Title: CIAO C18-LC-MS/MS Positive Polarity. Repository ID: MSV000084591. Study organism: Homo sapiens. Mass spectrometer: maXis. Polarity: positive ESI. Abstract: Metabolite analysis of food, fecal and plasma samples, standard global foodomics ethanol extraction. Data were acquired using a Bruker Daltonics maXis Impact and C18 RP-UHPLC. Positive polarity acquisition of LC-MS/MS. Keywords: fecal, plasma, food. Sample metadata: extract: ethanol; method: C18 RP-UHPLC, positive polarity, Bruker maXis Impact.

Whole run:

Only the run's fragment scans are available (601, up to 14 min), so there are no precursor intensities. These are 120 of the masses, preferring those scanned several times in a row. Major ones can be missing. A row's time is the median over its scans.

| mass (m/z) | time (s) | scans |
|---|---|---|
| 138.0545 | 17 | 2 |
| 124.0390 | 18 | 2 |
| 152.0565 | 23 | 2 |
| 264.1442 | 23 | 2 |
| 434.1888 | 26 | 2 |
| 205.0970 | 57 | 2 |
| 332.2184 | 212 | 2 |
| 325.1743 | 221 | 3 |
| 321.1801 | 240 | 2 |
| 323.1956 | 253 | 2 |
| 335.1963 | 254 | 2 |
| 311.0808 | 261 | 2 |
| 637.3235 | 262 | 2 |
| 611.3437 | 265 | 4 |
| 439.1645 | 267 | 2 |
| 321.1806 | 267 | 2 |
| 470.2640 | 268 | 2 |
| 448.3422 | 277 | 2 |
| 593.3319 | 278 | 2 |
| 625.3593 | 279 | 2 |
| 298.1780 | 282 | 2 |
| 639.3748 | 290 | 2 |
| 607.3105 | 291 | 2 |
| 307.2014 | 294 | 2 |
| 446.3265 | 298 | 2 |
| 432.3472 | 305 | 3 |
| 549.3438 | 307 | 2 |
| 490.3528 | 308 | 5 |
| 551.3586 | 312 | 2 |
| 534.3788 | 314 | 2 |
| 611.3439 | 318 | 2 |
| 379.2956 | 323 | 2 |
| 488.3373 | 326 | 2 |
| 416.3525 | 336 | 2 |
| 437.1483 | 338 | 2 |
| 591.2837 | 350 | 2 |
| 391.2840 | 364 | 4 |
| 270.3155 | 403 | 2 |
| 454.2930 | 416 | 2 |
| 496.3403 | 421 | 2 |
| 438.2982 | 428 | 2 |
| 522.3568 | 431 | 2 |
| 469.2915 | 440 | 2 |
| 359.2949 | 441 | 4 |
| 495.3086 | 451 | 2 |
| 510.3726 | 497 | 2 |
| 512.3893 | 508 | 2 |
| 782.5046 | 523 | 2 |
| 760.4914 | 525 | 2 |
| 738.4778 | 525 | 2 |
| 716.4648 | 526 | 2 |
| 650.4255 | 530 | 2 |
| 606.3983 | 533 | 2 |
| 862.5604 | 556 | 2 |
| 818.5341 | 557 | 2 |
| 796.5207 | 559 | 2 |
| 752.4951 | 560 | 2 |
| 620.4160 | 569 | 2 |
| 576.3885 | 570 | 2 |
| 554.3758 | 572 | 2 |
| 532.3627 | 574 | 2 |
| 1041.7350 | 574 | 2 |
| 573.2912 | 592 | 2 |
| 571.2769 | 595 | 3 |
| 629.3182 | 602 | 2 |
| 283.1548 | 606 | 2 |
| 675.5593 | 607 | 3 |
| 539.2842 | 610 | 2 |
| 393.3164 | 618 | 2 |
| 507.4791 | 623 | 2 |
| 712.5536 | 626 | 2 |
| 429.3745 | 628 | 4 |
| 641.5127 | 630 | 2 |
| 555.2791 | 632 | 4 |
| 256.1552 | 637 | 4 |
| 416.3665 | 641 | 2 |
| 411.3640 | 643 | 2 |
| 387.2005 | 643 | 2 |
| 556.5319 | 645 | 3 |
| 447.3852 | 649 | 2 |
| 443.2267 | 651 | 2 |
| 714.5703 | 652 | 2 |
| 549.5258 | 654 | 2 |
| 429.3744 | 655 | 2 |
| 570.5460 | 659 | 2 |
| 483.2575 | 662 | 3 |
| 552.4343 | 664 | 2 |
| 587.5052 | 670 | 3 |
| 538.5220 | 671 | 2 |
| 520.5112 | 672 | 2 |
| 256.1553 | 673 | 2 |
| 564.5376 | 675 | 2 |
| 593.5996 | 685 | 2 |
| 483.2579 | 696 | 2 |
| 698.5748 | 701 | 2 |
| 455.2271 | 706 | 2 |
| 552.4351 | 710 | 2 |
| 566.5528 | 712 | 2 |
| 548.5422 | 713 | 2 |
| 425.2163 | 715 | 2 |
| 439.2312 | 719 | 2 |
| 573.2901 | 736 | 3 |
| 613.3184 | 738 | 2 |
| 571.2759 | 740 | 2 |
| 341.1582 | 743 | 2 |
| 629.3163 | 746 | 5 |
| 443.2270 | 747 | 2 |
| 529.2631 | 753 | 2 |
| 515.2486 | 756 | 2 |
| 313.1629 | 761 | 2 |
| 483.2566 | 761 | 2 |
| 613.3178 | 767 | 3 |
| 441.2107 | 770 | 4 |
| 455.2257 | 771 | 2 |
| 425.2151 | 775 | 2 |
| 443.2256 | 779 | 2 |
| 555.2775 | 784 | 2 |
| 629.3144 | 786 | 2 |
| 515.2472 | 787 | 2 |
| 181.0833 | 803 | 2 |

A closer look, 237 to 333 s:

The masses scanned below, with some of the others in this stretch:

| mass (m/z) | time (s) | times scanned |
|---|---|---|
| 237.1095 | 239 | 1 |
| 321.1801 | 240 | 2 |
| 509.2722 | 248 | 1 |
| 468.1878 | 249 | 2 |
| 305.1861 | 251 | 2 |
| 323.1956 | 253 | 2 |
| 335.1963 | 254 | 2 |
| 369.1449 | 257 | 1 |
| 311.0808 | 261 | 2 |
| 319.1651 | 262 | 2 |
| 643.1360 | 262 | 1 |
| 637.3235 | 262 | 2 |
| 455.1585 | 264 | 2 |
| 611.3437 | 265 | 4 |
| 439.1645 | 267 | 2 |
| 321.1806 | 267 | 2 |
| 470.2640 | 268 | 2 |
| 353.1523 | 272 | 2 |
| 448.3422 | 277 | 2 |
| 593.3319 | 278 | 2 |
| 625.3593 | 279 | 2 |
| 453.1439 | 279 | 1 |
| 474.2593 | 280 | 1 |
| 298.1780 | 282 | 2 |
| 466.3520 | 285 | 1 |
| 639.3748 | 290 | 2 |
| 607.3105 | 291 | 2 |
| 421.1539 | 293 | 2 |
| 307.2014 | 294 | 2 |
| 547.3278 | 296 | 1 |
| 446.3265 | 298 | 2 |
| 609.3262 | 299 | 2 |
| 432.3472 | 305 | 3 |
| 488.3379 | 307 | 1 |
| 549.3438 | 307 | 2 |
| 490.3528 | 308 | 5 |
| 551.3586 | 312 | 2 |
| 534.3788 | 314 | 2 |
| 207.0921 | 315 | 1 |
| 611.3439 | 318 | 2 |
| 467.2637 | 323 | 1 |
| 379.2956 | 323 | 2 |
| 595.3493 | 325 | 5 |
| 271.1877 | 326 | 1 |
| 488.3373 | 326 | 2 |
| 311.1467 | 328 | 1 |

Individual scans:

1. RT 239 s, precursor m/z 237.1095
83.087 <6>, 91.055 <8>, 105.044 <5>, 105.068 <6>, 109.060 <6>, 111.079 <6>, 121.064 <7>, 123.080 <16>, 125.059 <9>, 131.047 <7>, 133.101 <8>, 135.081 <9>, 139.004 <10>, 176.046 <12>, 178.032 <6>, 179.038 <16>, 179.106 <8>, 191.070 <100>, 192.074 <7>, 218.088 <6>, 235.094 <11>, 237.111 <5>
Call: Small ions: 105.044 C6H5N2+.

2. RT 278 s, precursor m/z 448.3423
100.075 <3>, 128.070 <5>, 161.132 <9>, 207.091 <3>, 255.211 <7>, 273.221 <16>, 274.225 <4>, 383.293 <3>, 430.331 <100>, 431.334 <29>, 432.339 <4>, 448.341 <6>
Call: Composition C27H46NO4+; not identified further. Class: Steroids and steroid derivatives.
Peak assignments: 128.070 C6H10NO2+; 161.132 C12H17+; 255.211 C19H27+; 273.221 C19H29O+; 430.331 C27H44NO3+ (H2O lost); 448.341 precursor

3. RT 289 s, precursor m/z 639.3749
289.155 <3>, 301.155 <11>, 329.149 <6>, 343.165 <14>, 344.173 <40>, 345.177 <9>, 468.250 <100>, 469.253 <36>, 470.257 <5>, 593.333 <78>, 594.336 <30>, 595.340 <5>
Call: Ion C35H51N4O7+, likely [M+H]+ of C35H50N4O7; structure open. Class: Tetrapyrroles and derivatives.
Peak assignments: 301.155 C17H21N2O3+; 329.149 C18H21N2O4+; 343.165 C19H23N2O4+; 344.173 C19H24N2O4+•; 468.250 C26H34N3O5+; 593.333 C33H45N4O6+ (C2H6O lost)

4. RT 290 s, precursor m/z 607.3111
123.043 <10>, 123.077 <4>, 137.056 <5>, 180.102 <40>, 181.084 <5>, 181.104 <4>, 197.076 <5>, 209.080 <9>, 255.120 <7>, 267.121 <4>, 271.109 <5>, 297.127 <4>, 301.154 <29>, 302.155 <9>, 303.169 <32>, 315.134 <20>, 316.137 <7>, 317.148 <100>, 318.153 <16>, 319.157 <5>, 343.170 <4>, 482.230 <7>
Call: Ion C33H43N4O7+, likely [M+H]+ of C33H42N4O7; structure open.
Ranked candidates for C33H42N4O7 [M+H]+: C=CC1=C(C)C(Cc2[nH]c(Cc3[nH]c(C=C4NC(=O)C(C)C4CC)c(C)c3CCC(=O)O)c(CC(O)C(=O)O)c2C)NC1=O 8%; C=CC1=C(C)C(Cc2[nH]c(Cc3[nH]c(C=C4NC(=O)C(C)C4CCO)c(C)c3CCC(=O)O)c(CCC(=O)O)c2C)NC1=O 4%; C=CC1=C(C)C(Cc2[nH]c(Cc3[nH]c(C=C4NC(=O)C(C)C4C(C)O)c(C)c3CCC(=O)O)c(CCC(=O)O)c2C)NC1=O 4%; CC=C1C(=O)NC(Cc2[nH]c(Cc3[nH]c(C=C4NC(=O)C(C)C4CC)c(C)c3CCC(=O)O)c(CCC(=O)O)c2C)C1=CO 3%; none of these 81%
Peak assignments: 180.102 C10H14NO2+; 297.127 C22H17O+; 301.154 C17H21N2O3+; 303.169 C17H23N2O3+; 315.134 C17H19N2O4+; 317.148 C17H21N2O4+; 343.170 C24H23O2+; 482.230 C31H32NO4+

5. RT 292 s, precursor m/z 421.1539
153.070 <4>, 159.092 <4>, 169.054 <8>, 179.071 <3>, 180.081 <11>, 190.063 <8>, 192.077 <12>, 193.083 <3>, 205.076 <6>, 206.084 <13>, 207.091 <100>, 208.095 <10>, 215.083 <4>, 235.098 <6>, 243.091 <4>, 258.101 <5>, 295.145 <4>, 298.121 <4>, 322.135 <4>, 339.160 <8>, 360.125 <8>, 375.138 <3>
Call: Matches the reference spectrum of Losartan Carboxaldehyde. Formula C22H21ClN6O, ion [M+H]+, structure CCCCc1nc(Cl)c(C=O)n1Cc1ccc(-c2ccccc2-c2nn[nH]n2)cc1. Belongs to Organoheterocyclic compounds > Azoles.
Peak assignments: 153.070 C12H9+; 180.081 C13H10N+; 207.091 C14H11N2+; 243.091 C17H11N2+; 258.101 C17H12N3+; 339.160 C22H19N4+ (H3ClN2O lost)

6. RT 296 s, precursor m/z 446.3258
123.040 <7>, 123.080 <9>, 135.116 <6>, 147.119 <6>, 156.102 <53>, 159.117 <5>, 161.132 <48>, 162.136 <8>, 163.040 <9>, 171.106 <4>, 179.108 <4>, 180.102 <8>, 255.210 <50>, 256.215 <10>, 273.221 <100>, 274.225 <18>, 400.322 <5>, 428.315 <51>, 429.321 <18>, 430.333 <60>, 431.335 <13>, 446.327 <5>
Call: Composition C27H44NO4+; not identified further.
Peak assignments: 135.116 C10H15+; 156.102 C8H14NO2+; 159.117 C12H15+; 161.132 C12H17+; 180.102 C10H14NO2+; 255.210 C19H27+; 273.221 C19H29O+; 400.322 C26H42NO2+ (CH2O2 lost); 428.315 C27H42NO3+ (H2O lost); 429.321 C27H43NO3+•; 446.327 precursor

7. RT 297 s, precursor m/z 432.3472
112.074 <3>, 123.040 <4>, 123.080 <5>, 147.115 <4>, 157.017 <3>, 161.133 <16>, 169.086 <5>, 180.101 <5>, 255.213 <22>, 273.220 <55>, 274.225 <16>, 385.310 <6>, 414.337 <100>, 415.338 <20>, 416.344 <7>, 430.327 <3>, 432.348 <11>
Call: Ion C27H46NO3+, likely [M+H]+ of C27H45NO3; structure open.
Ranked candidates for C27H45NO3 [M+H]+: CC1CNC2(OC3CC4C5CCC6CC(O)CCC6(C)C5CCC4(C)C3C2C)C(O)C1 9%; CC1CNC2C(C)C3C(CC4C5CCC6CC(O)CCC6(C)C5CCC43C)OC2(O)C1 4%; CC1CNC2(CC1O)OC1CC3C4CCC5CC(O)CCC5(C)C4CCC3(C)C1C2C 4%; none of these 83%
Peak assignments: 161.133 C12H17+; 169.086 C9H13O3+; 180.101 C10H14NO2+; 273.220 C19H29O+; 385.310 C26H41O2+ (CH5NO lost); 414.337 C27H44NO2+ (H2O lost); 432.348 precursor

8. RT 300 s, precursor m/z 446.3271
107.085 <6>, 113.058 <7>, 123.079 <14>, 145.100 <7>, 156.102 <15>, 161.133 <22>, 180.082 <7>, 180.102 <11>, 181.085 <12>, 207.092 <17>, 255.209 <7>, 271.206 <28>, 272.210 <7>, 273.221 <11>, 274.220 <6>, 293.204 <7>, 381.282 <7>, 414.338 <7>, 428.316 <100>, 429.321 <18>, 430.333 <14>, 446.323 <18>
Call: Composition C27H44NO4+; not identified further.
Peak assignments: 107.085 C8H11+; 156.102 C8H14NO2+; 161.133 C12H17+; 180.102 C10H14NO2+; 271.206 C19H27O+; 273.221 C19H29O+; 428.316 C27H42NO3+ (H2O lost); 446.323 precursor

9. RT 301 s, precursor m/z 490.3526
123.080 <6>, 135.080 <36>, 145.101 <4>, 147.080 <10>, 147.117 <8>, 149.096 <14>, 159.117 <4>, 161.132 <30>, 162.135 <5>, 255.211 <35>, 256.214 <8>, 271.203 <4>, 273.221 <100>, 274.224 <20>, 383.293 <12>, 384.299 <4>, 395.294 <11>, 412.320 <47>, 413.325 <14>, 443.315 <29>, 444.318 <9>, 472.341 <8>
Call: Composition C29H48NO5+; not identified further.
Peak assignments: 135.080 C9H11O+; 145.101 C11H13+; 147.080 C10H11O+; 147.117 C11H15+; 149.096 C10H13O+; 161.132 C12H17+; 255.211 C19H27+; 273.221 C19H29O+; 383.293 C26H39O2+; 395.294 C27H39O2+; 412.320 C27H42NO2+ (C2H6O3 lost); 443.315 C28H43O4+ (CH5NO lost); 472.341 C29H46NO4+ (H2O lost)

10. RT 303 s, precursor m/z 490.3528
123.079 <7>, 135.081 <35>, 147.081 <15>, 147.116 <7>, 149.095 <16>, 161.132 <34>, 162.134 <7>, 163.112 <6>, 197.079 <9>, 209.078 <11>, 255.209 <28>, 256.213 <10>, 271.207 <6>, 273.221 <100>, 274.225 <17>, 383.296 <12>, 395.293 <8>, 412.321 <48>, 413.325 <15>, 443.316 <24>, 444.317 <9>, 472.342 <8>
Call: Ion C29H48NO5+, likely [M+H]+ of C29H47NO5; structure open. Class: Steroids and steroid derivatives.
Ranked candidates for C29H47NO5 [M+H]+: CC(=O)OC1CC(CO)CNC12OC1CC3C4CCC5CC(O)CCC5(C)C4CCC3(C)C1C2C (in silico) 10%; none of these 90%
Peak assignments: 135.081 C9H11O+; 147.081 C10H11O+; 147.116 C11H15+; 149.095 C10H13O+; 161.132 C12H17+; 255.209 C19H27+; 273.221 C19H29O+; 395.293 C27H39O2+; 412.321 C27H42NO2+ (C2H6O3 lost); 443.316 C28H43O4+ (CH5NO lost); 472.342 C29H46NO4+ (H2O lost)

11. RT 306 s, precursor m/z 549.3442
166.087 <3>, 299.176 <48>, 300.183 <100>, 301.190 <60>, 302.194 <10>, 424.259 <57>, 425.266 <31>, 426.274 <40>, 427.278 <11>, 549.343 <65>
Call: Ion C32H45N4O4+, likely [M+H]+ of C32H44N4O4; structure open. Class: Tetrapyrroles and derivatives.
Peak assignments: 299.176 C18H23N2O2+; 300.183 C18H24N2O2+•; 301.190 C18H25N2O2+; 424.259 C25H34N3O3+; 426.274 C25H36N3O3+; 549.343 precursor

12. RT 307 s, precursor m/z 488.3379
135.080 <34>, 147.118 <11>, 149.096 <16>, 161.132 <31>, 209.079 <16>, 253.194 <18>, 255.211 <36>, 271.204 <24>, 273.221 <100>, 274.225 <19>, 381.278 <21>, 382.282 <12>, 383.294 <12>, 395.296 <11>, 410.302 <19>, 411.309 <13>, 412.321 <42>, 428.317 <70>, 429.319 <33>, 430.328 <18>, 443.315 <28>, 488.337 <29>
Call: Composition C29H46NO5+; not identified further. Class: Steroids and steroid derivatives.
Peak assignments: 135.080 C9H11O+; 149.096 C10H13O+; 161.132 C12H17+; 253.194 C19H25+; 255.211 C19H27+; 271.204 C19H27O+; 273.221 C19H29O+; 381.278 C26H37O2+; 383.294 C26H39O2+; 395.296 C27H39O2+ (C2H7NO3 lost); 411.309 C24H43O5+ (C5H3N lost); 412.321 C27H42NO2+ (C2H4O3 lost); 428.317 C27H42NO3+ (C2H4O2 lost); 430.328 C27H44NO3+ (C2H2O2 lost); 443.315 C28H43O4+ (CH3NO lost); 488.337 precursor

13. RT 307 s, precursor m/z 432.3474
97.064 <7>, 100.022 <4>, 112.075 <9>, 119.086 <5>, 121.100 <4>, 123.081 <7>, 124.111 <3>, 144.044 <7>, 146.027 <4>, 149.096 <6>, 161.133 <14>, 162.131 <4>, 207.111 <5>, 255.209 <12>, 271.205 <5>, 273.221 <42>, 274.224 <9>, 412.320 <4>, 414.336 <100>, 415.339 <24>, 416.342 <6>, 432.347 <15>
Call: Ion C27H46NO3+, likely [M+H]+ of C27H45NO3; structure open.
Ranked candidates for C27H45NO3 [M+H]+: CC1CNC2(OC3CC4C5CCC6CC(O)CCC6(C)C5CCC4(C)C3C2C)C(O)C1 9%; CC1CNC2C(C)C3C(CC4C5CCC6CC(O)CCC6(C)C5CCC43C)OC2(O)C1 4%; CC1CNC2(CC1O)OC1CC3C4CCC5CC(O)CCC5(C)C4CCC3(C)C1C2C 4%; none of these 83%
Peak assignments: 97.064 C6H9O+; 112.075 C6H10NO+; 119.086 C9H11+; 144.044 C9H6NO+; 149.096 C10H13O+; 161.133 C12H17+; 271.205 C19H27O+; 273.221 C19H29O+; 414.336 C27H44NO2+ (H2O lost); 432.347 precursor

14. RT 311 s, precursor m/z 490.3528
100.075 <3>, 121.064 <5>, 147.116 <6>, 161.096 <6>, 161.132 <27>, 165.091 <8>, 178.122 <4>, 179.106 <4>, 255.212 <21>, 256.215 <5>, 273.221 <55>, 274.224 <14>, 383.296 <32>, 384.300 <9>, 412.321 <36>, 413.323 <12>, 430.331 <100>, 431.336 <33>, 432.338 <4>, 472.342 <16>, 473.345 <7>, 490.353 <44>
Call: Ion C29H48NO5+, likely [M+H]+ of C29H47NO5; structure open. Class: Steroids and steroid derivatives.
Ranked candidates for C29H47NO5 [M+H]+: CC(=O)OC1CC(CO)CNC12OC1CC3C4CCC5CC(O)CCC5(C)C4CCC3(C)C1C2C (in silico) 15%; CC(=O)OC1CCC2(C)C(CCC3C2CCC2(C)C3CC3OC4(NCC(CO)CC4O)C(C)C32)C1 (in silico) 3%; none of these 82%
Peak assignments: 121.064 C8H9O+; 147.116 C11H15+; 161.096 C11H13O+; 161.132 C12H17+; 165.091 C10H13O2+; 178.122 C11H16NO+; 179.106 C11H15O2+; 273.221 C19H29O+; 383.296 C26H39O2+; 412.321 C27H42NO2+ (C2H6O3 lost); 430.331 C27H44NO3+ (C2H4O2 lost); 472.342 C29H46NO4+ (H2O lost); 490.353 precursor

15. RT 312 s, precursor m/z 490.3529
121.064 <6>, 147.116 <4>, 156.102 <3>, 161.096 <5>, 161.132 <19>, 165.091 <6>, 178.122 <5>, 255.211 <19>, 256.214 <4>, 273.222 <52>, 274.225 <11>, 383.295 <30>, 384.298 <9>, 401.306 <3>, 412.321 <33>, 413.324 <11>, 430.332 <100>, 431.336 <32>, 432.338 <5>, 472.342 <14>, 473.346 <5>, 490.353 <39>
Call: Ion C29H48NO5+, likely [M+H]+ of C29H47NO5; structure open. Class: Steroids and steroid derivatives.
Ranked candidates for C29H47NO5 [M+H]+: CC(=O)OC1CC(CO)CNC12OC1CC3C4CCC5CC(O)CCC5(C)C4CCC3(C)C1C2C (in silico) 15%; CC(=O)OC1CCC2(C)C(CCC3C2CCC2(C)C3CC3OC4(NCC(CO)CC4O)C(C)C32)C1 (in silico) 3%; none of these 82%
Peak assignments: 121.064 C8H9O+; 161.096 C11H13O+; 161.132 C12H17+; 165.091 C10H13O2+; 178.122 C11H16NO+; 255.211 C19H27+; 273.222 C19H29O+; 383.295 C26H39O2+; 412.321 C27H42NO2+ (C2H6O3 lost); 430.332 C27H44NO3+ (C2H4O2 lost); 472.342 C29H46NO4+ (H2O lost); 490.353 precursor

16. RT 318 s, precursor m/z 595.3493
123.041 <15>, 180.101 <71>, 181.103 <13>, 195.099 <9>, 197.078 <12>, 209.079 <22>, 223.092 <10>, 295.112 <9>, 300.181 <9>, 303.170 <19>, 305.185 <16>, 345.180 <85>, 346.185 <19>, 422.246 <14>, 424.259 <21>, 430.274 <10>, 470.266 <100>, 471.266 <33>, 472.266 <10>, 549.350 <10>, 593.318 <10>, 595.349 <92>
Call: Tentative composition C33H47N4O6+. Class: Tetrapyrroles and derivatives.
Peak assignments: 180.101 C10H14NO2+; 223.092 C7H15N2O6+; 295.112 C22H15O+; 300.181 C15H26NO5+; 303.170 C17H23N2O3+; 305.185 C17H25N2O3+; 345.180 C19H25N2O4+; 422.246 C30H32NO+; 424.259 C25H34N3O3+; 430.274 C29H36NO2+; 471.266 C30H35N2O3+; 595.349 precursor

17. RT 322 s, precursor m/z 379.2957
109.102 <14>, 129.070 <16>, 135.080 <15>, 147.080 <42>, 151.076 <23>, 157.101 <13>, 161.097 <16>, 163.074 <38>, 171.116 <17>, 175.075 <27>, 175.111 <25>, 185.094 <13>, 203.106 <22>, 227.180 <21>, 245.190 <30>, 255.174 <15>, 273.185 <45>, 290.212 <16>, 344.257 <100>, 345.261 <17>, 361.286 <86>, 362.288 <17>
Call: Tentative composition C22H39N2O3+.
Peak assignments: 129.070 C10H9+; 135.080 C9H11O+; 147.080 C10H11O+; 151.076 C9H11O2+; 157.101 C12H13+; 161.097 C11H13O+; 163.074 C10H11O2+; 171.116 C13H15+; 175.075 C11H11O2+; 175.111 C12H15O+; 203.106 C13H15O2+; 245.190 C17H25O+; 290.212 C18H28NO2+ (C4H11NO lost); 344.257 C22H34NO2+ (H2O + NH3 lost)

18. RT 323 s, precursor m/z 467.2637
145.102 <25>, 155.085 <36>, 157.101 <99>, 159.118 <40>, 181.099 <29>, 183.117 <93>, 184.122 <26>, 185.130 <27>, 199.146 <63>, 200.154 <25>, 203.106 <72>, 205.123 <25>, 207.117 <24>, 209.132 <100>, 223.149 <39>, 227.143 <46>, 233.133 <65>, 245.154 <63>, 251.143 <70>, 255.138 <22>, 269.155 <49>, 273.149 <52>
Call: Tentative composition C25H39O8+. Another ion of the same compound would help confirm this.

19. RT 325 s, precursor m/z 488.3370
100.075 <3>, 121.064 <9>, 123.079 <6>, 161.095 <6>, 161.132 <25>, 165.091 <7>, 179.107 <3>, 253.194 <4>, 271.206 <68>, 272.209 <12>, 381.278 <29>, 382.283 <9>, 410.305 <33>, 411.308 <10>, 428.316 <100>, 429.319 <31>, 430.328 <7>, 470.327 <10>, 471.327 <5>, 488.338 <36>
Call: Ion C29H46NO5+, likely [M+H]+ of C29H45NO5; structure open. Class: Steroids and steroid derivatives.
Peak assignments: 121.064 C8H9O+; 161.095 C11H13O+; 161.132 C12H17+; 165.091 C10H13O2+; 253.194 C19H25+; 271.206 C19H27O+; 381.278 C26H37O2+; 410.305 C27H40NO2+ (C2H6O3 lost); 428.316 C27H42NO3+ (C2H4O2 lost); 470.327 C29H44NO4+ (H2O lost); 488.338 precursor

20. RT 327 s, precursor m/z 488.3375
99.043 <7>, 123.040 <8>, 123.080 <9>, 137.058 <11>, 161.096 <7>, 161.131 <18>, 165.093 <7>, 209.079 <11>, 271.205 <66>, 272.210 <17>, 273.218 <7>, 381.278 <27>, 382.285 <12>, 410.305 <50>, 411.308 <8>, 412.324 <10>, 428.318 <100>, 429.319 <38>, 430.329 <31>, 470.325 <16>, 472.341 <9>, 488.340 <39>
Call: Ion C29H46NO5+, likely [M+H]+ of C29H45NO5; structure open. Class: Steroids and steroid derivatives.
Peak assignments: 99.043 C5H7O2+; 161.096 C11H13O+; 161.131 C12H17+; 271.205 C19H27O+; 381.278 C26H37O2+; 382.285 C26H38O2+•; 410.305 C27H40NO2+ (C2H6O3 lost); 430.329 C27H44NO3+ (C2H2O2 lost); 470.325 C29H44NO4+ (H2O lost); 488.340 precursor

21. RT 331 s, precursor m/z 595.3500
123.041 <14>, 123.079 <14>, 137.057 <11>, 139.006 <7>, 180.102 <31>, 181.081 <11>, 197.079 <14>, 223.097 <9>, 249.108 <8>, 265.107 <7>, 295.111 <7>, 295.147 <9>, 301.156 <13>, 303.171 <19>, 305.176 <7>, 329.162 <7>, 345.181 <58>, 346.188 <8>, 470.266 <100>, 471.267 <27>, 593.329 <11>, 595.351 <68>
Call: Tentative composition C33H47N4O6+. Class: Tetrapyrroles and derivatives.
Peak assignments: 180.102 C10H14NO2+; 223.097 C13H11N4+; 249.108 C9H17N2O6+; 295.111 C22H15O+; 295.147 C23H19+; 301.156 C20H19N3+•; 303.171 C17H23N2O3+; 305.176 C19H21N4+; 345.181 C19H25N2O4+; 595.351 precursor

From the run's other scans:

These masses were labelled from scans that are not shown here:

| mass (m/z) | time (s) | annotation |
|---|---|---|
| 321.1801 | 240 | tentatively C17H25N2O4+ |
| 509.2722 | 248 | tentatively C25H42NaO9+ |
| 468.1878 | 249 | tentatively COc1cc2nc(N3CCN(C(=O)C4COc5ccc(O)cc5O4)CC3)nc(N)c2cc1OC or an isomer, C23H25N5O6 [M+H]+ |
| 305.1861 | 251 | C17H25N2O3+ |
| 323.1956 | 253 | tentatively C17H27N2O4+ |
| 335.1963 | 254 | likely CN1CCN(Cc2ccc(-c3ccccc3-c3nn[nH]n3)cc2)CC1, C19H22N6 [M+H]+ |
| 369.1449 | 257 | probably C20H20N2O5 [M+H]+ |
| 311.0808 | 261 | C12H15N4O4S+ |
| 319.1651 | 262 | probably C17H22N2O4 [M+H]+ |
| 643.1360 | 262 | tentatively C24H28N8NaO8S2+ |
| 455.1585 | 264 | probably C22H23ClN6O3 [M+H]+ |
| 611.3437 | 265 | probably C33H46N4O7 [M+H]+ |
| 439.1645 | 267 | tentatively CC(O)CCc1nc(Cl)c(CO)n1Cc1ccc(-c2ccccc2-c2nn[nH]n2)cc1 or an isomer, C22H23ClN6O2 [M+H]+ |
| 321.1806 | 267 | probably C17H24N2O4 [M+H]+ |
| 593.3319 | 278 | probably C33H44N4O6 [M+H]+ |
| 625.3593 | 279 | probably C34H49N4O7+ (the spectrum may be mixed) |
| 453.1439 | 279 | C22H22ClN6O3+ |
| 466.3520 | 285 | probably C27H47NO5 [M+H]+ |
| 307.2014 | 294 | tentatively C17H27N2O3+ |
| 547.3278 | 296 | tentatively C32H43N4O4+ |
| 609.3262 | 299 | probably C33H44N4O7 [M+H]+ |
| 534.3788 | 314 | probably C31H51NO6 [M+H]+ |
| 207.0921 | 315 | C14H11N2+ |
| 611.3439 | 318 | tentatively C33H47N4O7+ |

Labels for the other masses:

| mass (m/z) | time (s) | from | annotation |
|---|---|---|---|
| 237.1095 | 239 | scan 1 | unlabelled |
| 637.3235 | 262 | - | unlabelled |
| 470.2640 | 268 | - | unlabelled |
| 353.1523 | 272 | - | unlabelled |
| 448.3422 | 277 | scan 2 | C27H46NO4+ |
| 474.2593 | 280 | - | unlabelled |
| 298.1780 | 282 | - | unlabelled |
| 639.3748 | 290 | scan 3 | probably C35H50N4O7 [M+H]+ |
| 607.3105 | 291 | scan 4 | probably C33H42N4O7 [M+H]+ |
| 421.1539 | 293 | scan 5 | putatively Losartan Carboxaldehyde, C22H21ClN6O [M+H]+ |
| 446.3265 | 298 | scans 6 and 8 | C27H44NO4+ |
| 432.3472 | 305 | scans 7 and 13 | probably C27H45NO3 [M+H]+ |
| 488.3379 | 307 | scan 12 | C29H46NO5+ |
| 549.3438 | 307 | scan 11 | probably C32H44N4O4 [M+H]+ |
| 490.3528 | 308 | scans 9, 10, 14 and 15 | probably C29H47NO5 [M+H]+ |
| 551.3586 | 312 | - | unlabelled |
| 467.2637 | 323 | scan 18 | tentatively C25H39O8+ |
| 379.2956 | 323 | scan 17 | tentatively C22H39N2O3+ |
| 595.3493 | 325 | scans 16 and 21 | tentatively C33H47N4O6+ |
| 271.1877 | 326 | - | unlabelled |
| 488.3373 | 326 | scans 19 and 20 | probably C29H45NO5 [M+H]+ |
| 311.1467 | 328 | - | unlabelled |